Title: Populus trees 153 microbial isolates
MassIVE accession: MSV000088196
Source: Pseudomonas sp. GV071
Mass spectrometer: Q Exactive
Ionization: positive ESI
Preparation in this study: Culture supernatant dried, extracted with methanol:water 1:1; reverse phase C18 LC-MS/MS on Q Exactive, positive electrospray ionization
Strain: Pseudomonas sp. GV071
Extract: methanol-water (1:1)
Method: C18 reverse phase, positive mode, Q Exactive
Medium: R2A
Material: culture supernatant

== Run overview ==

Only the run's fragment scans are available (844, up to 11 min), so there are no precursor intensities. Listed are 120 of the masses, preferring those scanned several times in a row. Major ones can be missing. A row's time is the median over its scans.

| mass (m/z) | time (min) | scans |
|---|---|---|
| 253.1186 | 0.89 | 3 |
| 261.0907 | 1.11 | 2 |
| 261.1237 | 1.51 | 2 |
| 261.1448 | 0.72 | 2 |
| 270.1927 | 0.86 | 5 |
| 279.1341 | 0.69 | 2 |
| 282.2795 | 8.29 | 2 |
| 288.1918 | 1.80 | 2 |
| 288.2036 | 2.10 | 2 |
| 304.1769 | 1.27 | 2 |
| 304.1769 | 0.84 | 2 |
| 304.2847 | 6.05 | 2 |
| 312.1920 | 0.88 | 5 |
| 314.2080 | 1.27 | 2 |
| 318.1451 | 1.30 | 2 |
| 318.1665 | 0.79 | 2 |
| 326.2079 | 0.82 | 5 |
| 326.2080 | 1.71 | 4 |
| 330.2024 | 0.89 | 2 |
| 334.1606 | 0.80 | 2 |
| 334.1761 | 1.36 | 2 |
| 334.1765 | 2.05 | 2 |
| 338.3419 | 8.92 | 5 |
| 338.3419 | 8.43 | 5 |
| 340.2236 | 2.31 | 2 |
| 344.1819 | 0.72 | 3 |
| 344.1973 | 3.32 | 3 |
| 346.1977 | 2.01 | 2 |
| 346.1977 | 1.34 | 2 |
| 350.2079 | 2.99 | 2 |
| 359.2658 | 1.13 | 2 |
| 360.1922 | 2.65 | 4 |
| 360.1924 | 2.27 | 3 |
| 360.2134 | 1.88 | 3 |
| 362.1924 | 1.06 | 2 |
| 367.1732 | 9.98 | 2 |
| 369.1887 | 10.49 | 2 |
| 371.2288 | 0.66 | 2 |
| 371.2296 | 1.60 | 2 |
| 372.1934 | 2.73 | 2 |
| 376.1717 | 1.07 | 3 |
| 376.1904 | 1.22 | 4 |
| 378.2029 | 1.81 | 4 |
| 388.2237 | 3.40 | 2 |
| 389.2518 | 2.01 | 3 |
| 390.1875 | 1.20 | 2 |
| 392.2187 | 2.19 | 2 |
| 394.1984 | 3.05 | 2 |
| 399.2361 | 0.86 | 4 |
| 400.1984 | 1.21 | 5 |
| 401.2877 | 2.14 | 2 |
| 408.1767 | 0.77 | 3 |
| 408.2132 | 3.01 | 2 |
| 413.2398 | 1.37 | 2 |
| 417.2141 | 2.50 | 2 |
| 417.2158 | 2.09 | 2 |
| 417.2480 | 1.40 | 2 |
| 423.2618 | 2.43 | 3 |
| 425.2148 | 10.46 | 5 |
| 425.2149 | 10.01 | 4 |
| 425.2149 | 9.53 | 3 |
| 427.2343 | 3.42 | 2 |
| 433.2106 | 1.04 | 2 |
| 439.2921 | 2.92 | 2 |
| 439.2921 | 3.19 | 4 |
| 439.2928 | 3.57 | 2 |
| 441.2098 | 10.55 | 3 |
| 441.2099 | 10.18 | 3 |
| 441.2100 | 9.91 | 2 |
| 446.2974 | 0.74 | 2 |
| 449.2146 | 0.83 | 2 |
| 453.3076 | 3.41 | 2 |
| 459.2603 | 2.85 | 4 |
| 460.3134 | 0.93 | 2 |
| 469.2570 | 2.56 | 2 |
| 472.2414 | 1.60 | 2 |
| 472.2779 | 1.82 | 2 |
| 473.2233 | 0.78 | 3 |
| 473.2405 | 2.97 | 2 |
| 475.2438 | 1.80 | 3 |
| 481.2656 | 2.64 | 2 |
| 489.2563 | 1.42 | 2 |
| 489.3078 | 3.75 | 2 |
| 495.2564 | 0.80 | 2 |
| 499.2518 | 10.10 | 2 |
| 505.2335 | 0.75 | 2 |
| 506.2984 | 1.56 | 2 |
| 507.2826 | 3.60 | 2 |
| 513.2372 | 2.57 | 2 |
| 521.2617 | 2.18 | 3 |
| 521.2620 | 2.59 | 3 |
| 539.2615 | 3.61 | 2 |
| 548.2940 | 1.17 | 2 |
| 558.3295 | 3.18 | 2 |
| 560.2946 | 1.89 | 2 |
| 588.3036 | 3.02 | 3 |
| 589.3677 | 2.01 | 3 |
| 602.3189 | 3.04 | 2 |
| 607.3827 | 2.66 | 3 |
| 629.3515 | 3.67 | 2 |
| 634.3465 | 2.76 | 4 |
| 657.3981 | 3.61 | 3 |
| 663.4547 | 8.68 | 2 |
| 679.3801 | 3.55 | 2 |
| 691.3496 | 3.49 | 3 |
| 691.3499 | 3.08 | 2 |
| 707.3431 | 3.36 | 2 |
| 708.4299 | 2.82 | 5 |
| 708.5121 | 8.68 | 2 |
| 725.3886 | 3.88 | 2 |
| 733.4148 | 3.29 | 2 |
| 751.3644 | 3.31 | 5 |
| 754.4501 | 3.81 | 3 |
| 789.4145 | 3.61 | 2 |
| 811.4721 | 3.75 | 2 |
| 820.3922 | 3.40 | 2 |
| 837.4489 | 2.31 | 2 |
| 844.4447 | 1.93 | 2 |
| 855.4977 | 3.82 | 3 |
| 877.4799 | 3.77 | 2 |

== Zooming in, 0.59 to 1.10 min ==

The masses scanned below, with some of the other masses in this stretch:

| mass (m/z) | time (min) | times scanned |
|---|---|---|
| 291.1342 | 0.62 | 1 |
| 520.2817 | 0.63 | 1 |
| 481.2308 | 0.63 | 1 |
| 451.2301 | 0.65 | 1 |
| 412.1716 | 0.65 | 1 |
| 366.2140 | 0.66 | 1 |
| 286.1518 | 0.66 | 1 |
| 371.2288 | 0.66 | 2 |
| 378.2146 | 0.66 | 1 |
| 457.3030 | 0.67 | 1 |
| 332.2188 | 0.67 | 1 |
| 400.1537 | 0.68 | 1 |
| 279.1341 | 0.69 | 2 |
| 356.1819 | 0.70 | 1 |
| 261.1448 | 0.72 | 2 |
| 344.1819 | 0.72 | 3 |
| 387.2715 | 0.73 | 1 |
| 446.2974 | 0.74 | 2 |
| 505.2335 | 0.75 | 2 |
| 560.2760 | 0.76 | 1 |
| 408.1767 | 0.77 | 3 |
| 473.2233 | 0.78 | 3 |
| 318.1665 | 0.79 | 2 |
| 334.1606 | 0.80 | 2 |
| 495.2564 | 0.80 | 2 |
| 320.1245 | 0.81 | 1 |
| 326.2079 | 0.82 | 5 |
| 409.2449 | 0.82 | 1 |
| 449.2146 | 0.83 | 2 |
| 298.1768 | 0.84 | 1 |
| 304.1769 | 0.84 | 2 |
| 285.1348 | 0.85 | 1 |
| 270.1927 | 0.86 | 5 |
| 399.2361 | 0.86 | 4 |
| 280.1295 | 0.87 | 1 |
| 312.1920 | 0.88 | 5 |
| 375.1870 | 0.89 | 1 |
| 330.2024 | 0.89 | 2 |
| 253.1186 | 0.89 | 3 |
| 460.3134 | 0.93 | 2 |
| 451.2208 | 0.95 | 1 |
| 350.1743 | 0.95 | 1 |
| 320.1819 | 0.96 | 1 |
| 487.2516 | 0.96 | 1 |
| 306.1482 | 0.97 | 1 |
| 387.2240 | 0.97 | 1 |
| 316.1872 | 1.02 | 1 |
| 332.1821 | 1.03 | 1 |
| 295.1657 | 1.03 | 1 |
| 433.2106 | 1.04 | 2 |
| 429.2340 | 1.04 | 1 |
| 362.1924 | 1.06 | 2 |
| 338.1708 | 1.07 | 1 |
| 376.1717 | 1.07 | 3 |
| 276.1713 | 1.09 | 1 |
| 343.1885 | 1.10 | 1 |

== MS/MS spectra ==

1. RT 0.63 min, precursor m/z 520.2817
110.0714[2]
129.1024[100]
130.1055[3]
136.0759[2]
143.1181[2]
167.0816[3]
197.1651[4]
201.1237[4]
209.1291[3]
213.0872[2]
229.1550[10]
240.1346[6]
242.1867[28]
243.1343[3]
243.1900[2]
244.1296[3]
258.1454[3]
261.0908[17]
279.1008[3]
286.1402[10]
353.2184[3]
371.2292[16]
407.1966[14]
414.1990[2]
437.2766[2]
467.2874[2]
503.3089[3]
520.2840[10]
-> C22H42N5O7S+; most likely C22H41N5O7S as [M+H]+. No structure assigned.

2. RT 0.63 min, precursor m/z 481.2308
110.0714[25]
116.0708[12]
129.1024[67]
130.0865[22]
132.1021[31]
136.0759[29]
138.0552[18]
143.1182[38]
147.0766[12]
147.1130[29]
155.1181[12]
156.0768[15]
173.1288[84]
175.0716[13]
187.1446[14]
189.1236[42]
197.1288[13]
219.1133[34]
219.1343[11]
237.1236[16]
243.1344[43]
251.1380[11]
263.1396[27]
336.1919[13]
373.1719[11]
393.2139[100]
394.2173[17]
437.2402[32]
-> Losses from the precursor: CO2 to 437.2402. Low-mass fragments fit 173.1288 C8H17N2O2+, 147.1130 C6H15N2O2+, 143.1182 C7H15N2O+, 136.0759 C8H10NO+, 132.1021 C6H14NO2+. Commonly read as 136.0759 (tyrosine immonium), though other structures fit.

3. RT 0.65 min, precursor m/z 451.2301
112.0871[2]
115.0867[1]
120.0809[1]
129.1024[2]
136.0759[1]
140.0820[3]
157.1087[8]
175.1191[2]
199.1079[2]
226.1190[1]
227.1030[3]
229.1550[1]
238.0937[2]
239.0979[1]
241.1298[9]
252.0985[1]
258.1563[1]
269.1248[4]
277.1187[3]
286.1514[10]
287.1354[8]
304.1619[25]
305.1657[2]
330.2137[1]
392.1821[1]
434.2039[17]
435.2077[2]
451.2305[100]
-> [M+H]+ of C20H30N6O6; a weak lead is Arg-Glu-Phe, NC(N)=NCCCC(N)C(=O)NC(CCC(=O)O)C(=O)NC(Cc1ccccc1)C(=O)O or something close to it.
Structure candidates for C20H30N6O6 [M+H]+, most likely first:
  Arg-Glu-Phe, NC(N)=NCCCC(N)C(=O)NC(CCC(=O)O)C(=O)NC(Cc1ccccc1)C(=O)O 0.22
  not listed 0.78

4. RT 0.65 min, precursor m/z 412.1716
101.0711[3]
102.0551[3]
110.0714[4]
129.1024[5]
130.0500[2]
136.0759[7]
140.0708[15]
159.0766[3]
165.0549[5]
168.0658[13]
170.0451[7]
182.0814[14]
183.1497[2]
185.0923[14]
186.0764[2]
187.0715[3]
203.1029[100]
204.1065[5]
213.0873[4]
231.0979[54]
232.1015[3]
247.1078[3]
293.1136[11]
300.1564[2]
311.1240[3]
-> [M+H]+ of C18H25N3O8; a weak lead is Thr-Glu-Tyr, CC(O)C(N)C(=O)NC(CCC(=O)O)C(=O)NC(Cc1ccc(O)cc1)C(=O)O or something close to it.
Structure candidates for C18H25N3O8 [M+H]+, most likely first:
  Thr-Glu-Tyr, CC(O)C(N)C(=O)NC(CCC(=O)O)C(=O)NC(Cc1ccc(O)cc1)C(=O)O 0.25
  not listed 0.75

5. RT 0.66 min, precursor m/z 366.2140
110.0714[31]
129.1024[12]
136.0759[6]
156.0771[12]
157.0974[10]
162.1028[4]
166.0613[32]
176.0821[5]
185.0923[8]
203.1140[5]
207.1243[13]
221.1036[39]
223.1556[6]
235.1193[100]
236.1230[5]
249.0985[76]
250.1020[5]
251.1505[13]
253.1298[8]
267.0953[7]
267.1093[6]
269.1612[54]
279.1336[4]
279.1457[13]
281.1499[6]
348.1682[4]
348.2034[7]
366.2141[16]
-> C17H28N5O4+; most likely C17H27N5O4 as [M+H]+. No structure assigned.
Structure candidates for C17H27N5O4 [M+H]+, most likely first:
  CC(C)CC(NC(=O)C(Cc1cnc[nH]1)NC(=O)C1CCCN1)C(=O)O 0.11
  CCC(C)C(NC(=O)C(Cc1cnc[nH]1)NC(=O)C1CCCN1)C(=O)O 0.06
  not listed 0.83

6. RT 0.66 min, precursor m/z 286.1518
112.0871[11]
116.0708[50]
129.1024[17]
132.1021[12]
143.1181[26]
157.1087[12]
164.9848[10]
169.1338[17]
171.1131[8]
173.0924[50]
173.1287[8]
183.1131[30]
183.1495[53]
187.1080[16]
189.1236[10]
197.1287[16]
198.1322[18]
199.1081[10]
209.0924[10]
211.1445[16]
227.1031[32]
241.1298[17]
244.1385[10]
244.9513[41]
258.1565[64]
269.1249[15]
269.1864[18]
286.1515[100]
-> Composition C11H20N5O4+; not identified further. May be an in-source fragment.

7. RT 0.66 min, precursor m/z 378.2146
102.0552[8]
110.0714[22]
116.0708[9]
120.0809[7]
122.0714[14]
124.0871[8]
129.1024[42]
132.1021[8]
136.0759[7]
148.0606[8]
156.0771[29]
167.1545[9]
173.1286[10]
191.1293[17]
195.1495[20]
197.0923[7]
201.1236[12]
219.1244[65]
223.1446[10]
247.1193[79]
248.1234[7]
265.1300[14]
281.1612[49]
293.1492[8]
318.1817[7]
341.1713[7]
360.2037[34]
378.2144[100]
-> Ion formula probably C18H28N5O4+.

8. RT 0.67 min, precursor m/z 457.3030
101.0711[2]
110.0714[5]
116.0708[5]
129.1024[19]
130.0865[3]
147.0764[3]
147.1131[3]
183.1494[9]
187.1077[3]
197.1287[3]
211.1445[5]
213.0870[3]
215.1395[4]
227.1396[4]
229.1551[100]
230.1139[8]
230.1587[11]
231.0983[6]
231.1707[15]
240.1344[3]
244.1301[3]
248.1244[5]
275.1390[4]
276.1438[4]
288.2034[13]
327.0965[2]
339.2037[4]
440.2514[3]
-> Ion formula probably C22H41N4O6+.

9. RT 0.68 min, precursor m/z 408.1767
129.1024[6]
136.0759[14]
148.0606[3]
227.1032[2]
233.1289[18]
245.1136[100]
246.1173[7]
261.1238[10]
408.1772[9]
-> [M+H]+ of C19H25N3O7; probably Tyr-Pro-Glu, NC(Cc1ccc(O)cc1)C(=O)N1CCCC1C(=O)NC(CCC(=O)O)C(=O)O or a near isomer.

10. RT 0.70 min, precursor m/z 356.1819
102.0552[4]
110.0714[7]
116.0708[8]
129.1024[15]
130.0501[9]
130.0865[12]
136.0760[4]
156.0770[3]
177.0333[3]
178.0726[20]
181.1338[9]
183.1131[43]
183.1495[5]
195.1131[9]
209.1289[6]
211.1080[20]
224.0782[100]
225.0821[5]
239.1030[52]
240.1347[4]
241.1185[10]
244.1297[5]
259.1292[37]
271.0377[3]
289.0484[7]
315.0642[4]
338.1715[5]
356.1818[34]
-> C16H26N3O6+; most likely C16H25N3O6 as [M+H]+. No structure assigned.

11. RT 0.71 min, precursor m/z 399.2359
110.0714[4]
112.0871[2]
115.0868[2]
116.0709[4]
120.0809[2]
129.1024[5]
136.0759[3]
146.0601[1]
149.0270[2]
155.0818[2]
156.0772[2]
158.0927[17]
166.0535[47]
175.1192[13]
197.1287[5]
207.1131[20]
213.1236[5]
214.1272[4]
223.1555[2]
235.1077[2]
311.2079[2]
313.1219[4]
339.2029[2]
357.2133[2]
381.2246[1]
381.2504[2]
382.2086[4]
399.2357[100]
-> C17H31N6O5+; most likely C17H30N6O5 as [M+H]+. No structure assigned. This scan alone may not settle the call.

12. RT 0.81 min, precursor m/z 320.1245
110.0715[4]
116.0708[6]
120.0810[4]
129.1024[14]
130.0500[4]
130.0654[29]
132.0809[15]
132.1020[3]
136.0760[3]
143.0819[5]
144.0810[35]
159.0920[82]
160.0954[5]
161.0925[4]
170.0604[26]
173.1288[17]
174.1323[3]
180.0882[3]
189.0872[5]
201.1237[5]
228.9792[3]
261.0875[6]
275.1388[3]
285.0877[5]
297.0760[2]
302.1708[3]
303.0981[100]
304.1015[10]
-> [M+H]+ of C15H17N3O5; a weak lead is Tryptophyl-Aspartate, NC(Cc1c[nH]c2ccccc12)C(=O)NC(CC(=O)O)C(=O)O or something close to it. Likely class: Carboxylic acids and derivatives.

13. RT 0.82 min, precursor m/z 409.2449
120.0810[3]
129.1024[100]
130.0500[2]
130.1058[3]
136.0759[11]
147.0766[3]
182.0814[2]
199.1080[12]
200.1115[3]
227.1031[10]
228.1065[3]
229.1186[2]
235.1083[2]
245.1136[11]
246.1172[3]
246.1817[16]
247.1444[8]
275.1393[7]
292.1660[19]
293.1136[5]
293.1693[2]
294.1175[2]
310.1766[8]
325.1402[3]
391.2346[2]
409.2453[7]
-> [M+H]+ of C20H32N4O5; a weak lead is Tyr-Lys-Val, CC(C)C(NC(=O)C(CCCCN)NC(=O)C(N)Cc1ccc(O)cc1)C(=O)O or something close to it.

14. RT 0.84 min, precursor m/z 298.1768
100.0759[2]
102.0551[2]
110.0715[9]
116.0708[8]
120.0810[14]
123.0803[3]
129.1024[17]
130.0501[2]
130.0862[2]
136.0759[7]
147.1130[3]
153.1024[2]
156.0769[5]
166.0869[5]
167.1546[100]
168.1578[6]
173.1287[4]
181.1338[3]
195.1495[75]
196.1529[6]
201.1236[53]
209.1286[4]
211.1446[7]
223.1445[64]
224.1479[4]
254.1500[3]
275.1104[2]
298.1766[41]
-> Ion formula probably C14H24N3O4+.

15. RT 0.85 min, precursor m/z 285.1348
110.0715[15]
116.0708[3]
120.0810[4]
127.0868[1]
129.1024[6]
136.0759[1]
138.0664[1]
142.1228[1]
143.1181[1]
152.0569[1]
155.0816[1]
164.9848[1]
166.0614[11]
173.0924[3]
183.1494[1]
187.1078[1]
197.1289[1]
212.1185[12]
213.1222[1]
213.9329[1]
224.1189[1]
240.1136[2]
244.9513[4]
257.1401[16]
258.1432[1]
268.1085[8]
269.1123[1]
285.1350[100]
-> [M+H]+ of C15H16N4O2; a weak lead is CYCLO(-HIS-PHE), O=C1NC(Cc2cnc[nH]2)C(=O)NC1Cc1ccccc1 or something close to it.

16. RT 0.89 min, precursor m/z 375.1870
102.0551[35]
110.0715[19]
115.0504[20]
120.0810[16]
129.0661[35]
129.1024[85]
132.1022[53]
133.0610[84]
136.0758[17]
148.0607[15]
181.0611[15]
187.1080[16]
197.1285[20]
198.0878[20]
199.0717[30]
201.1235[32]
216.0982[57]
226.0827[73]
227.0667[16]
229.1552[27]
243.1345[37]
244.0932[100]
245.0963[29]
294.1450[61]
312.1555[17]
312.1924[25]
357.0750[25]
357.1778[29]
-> [M+H]+ of C15H26N4O7; a weak lead is Glu-Asn-Ile, CCC(C)C(NC(=O)C(CC(N)=O)NC(=O)C(N)CCC(=O)O)C(=O)O or something close to it.

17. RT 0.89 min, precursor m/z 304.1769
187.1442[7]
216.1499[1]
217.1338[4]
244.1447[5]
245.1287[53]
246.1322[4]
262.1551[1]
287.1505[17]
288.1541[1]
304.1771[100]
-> [M+H]+ of C15H21N5O2; a weak lead is N=C(N)NCCCC1NC(=O)C(Cc2ccccc2)NC1=O or something close to it.

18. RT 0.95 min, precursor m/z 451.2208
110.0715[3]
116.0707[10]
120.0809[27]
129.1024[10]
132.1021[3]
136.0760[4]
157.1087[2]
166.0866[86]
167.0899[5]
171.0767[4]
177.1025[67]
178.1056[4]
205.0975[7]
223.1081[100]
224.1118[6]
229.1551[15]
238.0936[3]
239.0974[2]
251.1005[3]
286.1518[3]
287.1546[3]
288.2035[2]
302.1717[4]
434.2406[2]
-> Low-mass fragments fit 116.0707 C5H10NO2+.

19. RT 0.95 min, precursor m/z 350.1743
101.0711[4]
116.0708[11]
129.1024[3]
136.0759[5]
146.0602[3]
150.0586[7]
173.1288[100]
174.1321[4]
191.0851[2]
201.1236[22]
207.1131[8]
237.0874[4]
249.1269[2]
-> C14H28N3O5S+; most likely C14H27N3O5S as [M+H]+. No structure assigned.
Structure candidates for C14H27N3O5S [M+H]+, most likely first:
  Thr-Val-Met, CSCCC(NC(=O)C(NC(=O)C(N)C(C)O)C(C)C)C(=O)O 0.15
  not listed 0.85

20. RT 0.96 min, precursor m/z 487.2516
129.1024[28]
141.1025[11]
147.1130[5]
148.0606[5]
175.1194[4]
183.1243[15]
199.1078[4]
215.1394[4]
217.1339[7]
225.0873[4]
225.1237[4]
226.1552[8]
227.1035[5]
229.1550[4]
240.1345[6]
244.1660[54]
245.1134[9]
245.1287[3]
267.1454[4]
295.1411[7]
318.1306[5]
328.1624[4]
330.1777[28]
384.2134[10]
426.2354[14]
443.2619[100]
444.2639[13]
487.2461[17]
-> Losses from the precursor: CO2 to 443.2619. Low-mass fragments fit 147.1130 C6H15N2O2+, 141.1025 C7H13N2O+.

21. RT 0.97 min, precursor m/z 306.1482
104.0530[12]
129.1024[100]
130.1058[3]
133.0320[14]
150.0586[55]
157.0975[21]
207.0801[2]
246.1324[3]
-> C12H24N3O4S+; most likely C12H23N3O4S as [M+H]+. No structure assigned. Likely class: Carboxylic acids and derivatives.
Structure candidates for C12H23N3O4S [M+H]+, most likely first:
  Gly-Val-Met, CSCCC(NC(=O)C(NC(=O)CN)C(C)C)C(=O)O 0.18
  not listed 0.82

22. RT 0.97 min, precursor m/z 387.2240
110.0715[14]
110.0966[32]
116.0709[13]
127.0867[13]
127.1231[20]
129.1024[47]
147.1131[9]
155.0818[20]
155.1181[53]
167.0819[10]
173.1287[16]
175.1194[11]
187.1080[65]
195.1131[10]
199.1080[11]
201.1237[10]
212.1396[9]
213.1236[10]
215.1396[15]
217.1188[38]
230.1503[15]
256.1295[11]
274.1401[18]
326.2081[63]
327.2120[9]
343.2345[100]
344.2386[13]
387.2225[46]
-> C17H31N4O6+; most likely C17H30N4O6 as [M+H]+. No structure assigned.

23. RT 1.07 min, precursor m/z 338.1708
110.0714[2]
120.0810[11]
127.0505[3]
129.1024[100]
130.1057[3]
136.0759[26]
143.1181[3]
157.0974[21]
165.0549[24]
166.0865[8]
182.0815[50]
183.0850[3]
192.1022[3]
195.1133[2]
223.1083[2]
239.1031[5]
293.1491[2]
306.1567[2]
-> C16H24N3O5+; most likely C16H23N3O5 as [M+H]+. No structure assigned.
Structure candidates for C16H23N3O5 [M+H]+, most likely first:
  Val-Gly-Tyr, CC(C)C(N)C(=O)NCC(=O)NC(Cc1ccc(O)cc1)C(=O)O 0.45
  Gly-Val-Tyr, CC(C)C(NC(=O)CN)C(=O)NC(Cc1ccc(O)cc1)C(=O)O 0.13
  not listed 0.42

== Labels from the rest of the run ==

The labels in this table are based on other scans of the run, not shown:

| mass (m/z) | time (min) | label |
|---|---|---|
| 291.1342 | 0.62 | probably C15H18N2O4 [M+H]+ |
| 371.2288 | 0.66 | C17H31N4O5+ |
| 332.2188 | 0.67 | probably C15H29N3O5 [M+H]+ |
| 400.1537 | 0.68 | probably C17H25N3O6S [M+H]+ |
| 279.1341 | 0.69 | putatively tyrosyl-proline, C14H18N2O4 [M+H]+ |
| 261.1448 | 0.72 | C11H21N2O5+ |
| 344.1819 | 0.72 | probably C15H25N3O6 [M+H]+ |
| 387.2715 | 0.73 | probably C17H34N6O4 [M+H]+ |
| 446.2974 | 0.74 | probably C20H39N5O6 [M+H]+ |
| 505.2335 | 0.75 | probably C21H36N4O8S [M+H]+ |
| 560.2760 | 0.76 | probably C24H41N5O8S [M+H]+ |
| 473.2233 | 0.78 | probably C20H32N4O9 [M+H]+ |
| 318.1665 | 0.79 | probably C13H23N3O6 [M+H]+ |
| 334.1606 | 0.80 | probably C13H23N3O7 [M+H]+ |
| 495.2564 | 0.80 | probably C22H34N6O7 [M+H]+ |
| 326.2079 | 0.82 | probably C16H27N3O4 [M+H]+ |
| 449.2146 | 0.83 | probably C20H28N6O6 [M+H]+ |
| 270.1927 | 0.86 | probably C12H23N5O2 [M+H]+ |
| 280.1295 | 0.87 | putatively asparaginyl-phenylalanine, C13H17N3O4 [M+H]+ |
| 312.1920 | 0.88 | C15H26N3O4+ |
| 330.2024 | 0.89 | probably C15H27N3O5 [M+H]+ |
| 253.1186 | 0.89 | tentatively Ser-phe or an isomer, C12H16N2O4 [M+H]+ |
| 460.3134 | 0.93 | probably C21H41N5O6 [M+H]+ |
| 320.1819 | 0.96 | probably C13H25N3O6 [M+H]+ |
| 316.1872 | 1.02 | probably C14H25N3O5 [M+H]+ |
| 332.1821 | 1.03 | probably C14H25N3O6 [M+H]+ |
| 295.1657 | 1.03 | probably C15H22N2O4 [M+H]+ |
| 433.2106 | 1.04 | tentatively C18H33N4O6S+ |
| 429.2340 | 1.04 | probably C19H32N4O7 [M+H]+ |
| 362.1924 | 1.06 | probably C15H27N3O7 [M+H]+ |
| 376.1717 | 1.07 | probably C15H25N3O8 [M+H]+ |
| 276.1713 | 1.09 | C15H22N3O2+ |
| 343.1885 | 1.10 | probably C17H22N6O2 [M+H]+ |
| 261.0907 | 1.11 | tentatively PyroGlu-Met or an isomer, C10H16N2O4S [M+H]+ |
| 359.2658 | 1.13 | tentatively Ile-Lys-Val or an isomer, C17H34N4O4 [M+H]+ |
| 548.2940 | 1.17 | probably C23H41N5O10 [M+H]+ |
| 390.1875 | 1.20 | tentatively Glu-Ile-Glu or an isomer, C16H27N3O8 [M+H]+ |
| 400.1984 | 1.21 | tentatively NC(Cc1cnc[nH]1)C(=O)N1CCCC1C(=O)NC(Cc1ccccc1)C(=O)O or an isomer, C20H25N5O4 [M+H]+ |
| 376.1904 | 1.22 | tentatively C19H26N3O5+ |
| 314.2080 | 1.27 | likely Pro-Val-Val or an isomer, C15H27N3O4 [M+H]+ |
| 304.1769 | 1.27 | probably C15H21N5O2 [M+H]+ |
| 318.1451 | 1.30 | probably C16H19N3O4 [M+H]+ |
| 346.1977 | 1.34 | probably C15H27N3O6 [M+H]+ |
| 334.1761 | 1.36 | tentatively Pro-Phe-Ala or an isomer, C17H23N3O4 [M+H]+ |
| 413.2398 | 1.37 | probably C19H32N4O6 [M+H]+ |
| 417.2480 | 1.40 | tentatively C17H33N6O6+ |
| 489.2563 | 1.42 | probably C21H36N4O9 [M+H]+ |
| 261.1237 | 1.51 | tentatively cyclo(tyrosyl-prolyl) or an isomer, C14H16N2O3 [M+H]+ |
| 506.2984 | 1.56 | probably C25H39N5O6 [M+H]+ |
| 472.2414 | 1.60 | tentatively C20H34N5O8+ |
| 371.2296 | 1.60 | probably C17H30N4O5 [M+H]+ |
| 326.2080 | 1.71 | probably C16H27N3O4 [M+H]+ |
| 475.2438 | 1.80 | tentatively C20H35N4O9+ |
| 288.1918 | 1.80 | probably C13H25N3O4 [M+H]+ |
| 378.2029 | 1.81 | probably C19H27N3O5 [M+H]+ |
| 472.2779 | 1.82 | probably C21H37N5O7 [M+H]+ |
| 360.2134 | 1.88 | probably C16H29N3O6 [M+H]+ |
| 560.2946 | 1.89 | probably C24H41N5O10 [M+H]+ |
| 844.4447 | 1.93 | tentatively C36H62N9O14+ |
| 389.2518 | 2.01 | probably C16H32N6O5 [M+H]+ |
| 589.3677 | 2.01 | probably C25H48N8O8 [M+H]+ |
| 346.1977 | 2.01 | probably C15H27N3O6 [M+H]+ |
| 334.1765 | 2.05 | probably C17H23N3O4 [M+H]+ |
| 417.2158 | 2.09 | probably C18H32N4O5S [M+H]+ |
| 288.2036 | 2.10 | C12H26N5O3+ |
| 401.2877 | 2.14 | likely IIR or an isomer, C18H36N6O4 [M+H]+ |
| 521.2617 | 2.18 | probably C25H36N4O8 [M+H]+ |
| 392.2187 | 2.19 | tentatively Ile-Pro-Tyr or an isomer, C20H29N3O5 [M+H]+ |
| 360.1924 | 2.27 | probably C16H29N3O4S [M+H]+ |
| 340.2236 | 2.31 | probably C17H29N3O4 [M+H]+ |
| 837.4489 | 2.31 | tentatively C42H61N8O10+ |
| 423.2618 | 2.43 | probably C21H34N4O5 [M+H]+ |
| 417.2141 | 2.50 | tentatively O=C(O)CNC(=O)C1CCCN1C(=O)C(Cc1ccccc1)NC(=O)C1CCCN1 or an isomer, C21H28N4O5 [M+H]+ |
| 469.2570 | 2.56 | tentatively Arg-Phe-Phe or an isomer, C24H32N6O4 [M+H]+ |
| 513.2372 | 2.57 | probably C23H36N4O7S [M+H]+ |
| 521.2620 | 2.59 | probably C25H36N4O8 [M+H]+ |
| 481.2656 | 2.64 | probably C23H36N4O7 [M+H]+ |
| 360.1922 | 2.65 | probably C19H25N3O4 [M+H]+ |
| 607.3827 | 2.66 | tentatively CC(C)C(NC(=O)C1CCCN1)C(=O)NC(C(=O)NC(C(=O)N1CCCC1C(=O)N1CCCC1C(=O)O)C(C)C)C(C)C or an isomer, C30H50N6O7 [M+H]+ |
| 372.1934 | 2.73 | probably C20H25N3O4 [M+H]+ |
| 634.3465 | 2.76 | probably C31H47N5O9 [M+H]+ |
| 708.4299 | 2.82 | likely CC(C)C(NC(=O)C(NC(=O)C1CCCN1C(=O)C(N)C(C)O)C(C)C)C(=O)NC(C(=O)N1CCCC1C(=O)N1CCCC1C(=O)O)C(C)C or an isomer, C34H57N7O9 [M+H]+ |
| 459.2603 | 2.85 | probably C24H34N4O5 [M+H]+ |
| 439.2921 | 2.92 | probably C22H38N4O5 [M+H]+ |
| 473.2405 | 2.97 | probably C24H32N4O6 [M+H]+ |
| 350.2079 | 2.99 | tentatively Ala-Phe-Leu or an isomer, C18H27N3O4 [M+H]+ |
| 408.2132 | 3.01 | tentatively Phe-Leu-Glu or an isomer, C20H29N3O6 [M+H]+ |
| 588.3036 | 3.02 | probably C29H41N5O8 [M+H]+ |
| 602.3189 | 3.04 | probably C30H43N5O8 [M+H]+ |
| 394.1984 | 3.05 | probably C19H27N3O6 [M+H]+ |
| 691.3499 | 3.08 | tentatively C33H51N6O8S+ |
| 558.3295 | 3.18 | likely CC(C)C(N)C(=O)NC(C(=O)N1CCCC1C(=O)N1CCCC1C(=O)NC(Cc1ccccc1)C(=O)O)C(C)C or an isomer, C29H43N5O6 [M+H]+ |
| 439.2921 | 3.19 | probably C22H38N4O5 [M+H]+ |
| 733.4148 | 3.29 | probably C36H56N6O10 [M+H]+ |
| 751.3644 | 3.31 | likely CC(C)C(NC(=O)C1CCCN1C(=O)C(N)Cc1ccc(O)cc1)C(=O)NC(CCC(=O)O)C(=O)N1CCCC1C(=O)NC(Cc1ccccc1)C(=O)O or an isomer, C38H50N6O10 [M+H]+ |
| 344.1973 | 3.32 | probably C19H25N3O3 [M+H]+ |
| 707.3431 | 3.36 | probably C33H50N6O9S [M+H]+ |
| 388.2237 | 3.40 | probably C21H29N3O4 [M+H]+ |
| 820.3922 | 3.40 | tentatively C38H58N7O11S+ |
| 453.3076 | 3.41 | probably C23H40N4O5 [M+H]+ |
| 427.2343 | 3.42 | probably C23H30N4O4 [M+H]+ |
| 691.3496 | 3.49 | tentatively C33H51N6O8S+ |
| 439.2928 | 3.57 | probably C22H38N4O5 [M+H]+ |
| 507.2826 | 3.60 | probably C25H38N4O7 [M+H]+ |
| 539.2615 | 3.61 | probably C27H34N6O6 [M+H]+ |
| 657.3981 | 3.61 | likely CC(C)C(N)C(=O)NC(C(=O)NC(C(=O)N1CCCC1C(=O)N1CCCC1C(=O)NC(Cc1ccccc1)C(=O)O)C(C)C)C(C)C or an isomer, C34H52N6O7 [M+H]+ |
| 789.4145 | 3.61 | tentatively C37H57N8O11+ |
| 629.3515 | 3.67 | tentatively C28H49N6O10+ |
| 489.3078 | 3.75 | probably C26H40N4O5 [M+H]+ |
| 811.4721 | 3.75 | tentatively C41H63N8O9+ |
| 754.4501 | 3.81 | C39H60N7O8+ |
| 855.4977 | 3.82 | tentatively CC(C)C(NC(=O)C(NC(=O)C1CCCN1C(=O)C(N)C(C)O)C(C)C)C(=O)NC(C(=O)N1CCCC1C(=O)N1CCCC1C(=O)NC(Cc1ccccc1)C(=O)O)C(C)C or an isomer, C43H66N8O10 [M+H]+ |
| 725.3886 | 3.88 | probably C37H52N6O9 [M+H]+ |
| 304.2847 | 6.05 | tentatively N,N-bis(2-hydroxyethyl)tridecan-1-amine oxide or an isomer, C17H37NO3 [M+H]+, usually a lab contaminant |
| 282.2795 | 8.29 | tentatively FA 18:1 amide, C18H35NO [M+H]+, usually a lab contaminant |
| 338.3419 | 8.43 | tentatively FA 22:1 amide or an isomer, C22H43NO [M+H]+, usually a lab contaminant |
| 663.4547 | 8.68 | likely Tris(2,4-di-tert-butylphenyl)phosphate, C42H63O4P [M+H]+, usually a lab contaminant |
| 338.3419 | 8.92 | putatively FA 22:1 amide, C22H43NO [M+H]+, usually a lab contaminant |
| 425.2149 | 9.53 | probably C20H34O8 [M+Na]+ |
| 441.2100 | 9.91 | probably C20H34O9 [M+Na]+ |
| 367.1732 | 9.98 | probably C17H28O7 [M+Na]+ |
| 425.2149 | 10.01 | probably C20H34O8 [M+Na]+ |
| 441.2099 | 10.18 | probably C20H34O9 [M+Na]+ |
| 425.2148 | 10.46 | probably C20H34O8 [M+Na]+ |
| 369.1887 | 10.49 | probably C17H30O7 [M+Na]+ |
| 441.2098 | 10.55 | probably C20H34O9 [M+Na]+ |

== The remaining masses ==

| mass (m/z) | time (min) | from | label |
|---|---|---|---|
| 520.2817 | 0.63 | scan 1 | probably C22H41N5O7S [M+H]+ |
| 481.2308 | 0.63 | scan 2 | unassigned |
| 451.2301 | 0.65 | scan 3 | tentatively Arg-Glu-Phe or an isomer, C20H30N6O6 [M+H]+ |
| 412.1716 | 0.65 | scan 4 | tentatively Thr-Glu-Tyr or an isomer, C18H25N3O8 [M+H]+ |
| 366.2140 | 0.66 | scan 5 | probably C17H27N5O4 [M+H]+ |
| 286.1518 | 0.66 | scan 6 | probably C11H20N5O4+ |
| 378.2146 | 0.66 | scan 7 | tentatively C18H28N5O4+ |
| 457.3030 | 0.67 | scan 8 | tentatively C22H41N4O6+ |
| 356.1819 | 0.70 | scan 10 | probably C16H25N3O6 [M+H]+ |
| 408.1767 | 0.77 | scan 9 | likely Tyr-Pro-Glu or an isomer, C19H25N3O7 [M+H]+ |
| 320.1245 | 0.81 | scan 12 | tentatively Tryptophyl-Aspartate or an isomer, C15H17N3O5 [M+H]+ |
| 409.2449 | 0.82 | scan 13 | tentatively Tyr-Lys-Val or an isomer, C20H32N4O5 [M+H]+ |
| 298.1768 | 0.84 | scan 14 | tentatively C14H24N3O4+ |
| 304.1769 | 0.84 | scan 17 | tentatively N=C(N)NCCCC1NC(=O)C(Cc2ccccc2)NC1=O or an isomer, C15H21N5O2 [M+H]+ |
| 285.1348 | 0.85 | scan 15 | tentatively CYCLO(-HIS-PHE) or an isomer, C15H16N4O2 [M+H]+ |
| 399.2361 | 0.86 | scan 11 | probably C17H30N6O5 [M+H]+ |
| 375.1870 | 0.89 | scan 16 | tentatively Glu-Asn-Ile or an isomer, C15H26N4O7 [M+H]+ |
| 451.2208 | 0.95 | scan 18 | unassigned |
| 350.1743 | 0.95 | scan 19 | probably C14H27N3O5S [M+H]+ |
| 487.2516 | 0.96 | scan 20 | unassigned |
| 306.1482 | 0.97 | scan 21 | probably C12H23N3O4S [M+H]+ |
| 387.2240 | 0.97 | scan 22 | probably C17H30N4O6 [M+H]+ |
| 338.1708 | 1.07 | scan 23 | probably C16H23N3O5 [M+H]+ |
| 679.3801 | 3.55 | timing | probably [M+Na]+ of the molecule that gives 657.3981 (C34H52N6O7) |
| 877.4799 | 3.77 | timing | probably [M+Na]+ of the molecule that gives 855.4977 (C43H66N8O10) |
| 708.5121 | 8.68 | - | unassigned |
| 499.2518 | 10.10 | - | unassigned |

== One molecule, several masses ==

- At 3.61 min, 2 masses probably come from one molecule, likely CC(C)C(N)C(=O)NC(C(=O)NC(C(=O)N1CCCC1C(=O)N1CCCC1C(=O)NC(Cc1ccccc1)C(=O)O)C(C)C)C(C)C or an isomer (C34H52N6O7): 657.3981 [M+H]+ and 679.3801 [M+Na]+.
- At 3.82 min, 2 masses probably come from one molecule, tentatively CC(C)C(NC(=O)C(NC(=O)C1CCCN1C(=O)C(N)C(C)O)C(C)C)C(=O)NC(C(=O)N1CCCC1C(=O)N1CCCC1C(=O)NC(Cc1ccccc1)C(=O)O)C(C)C or an isomer (C43H66N8O10): 855.4977 [M+H]+ and 877.4799 [M+Na]+.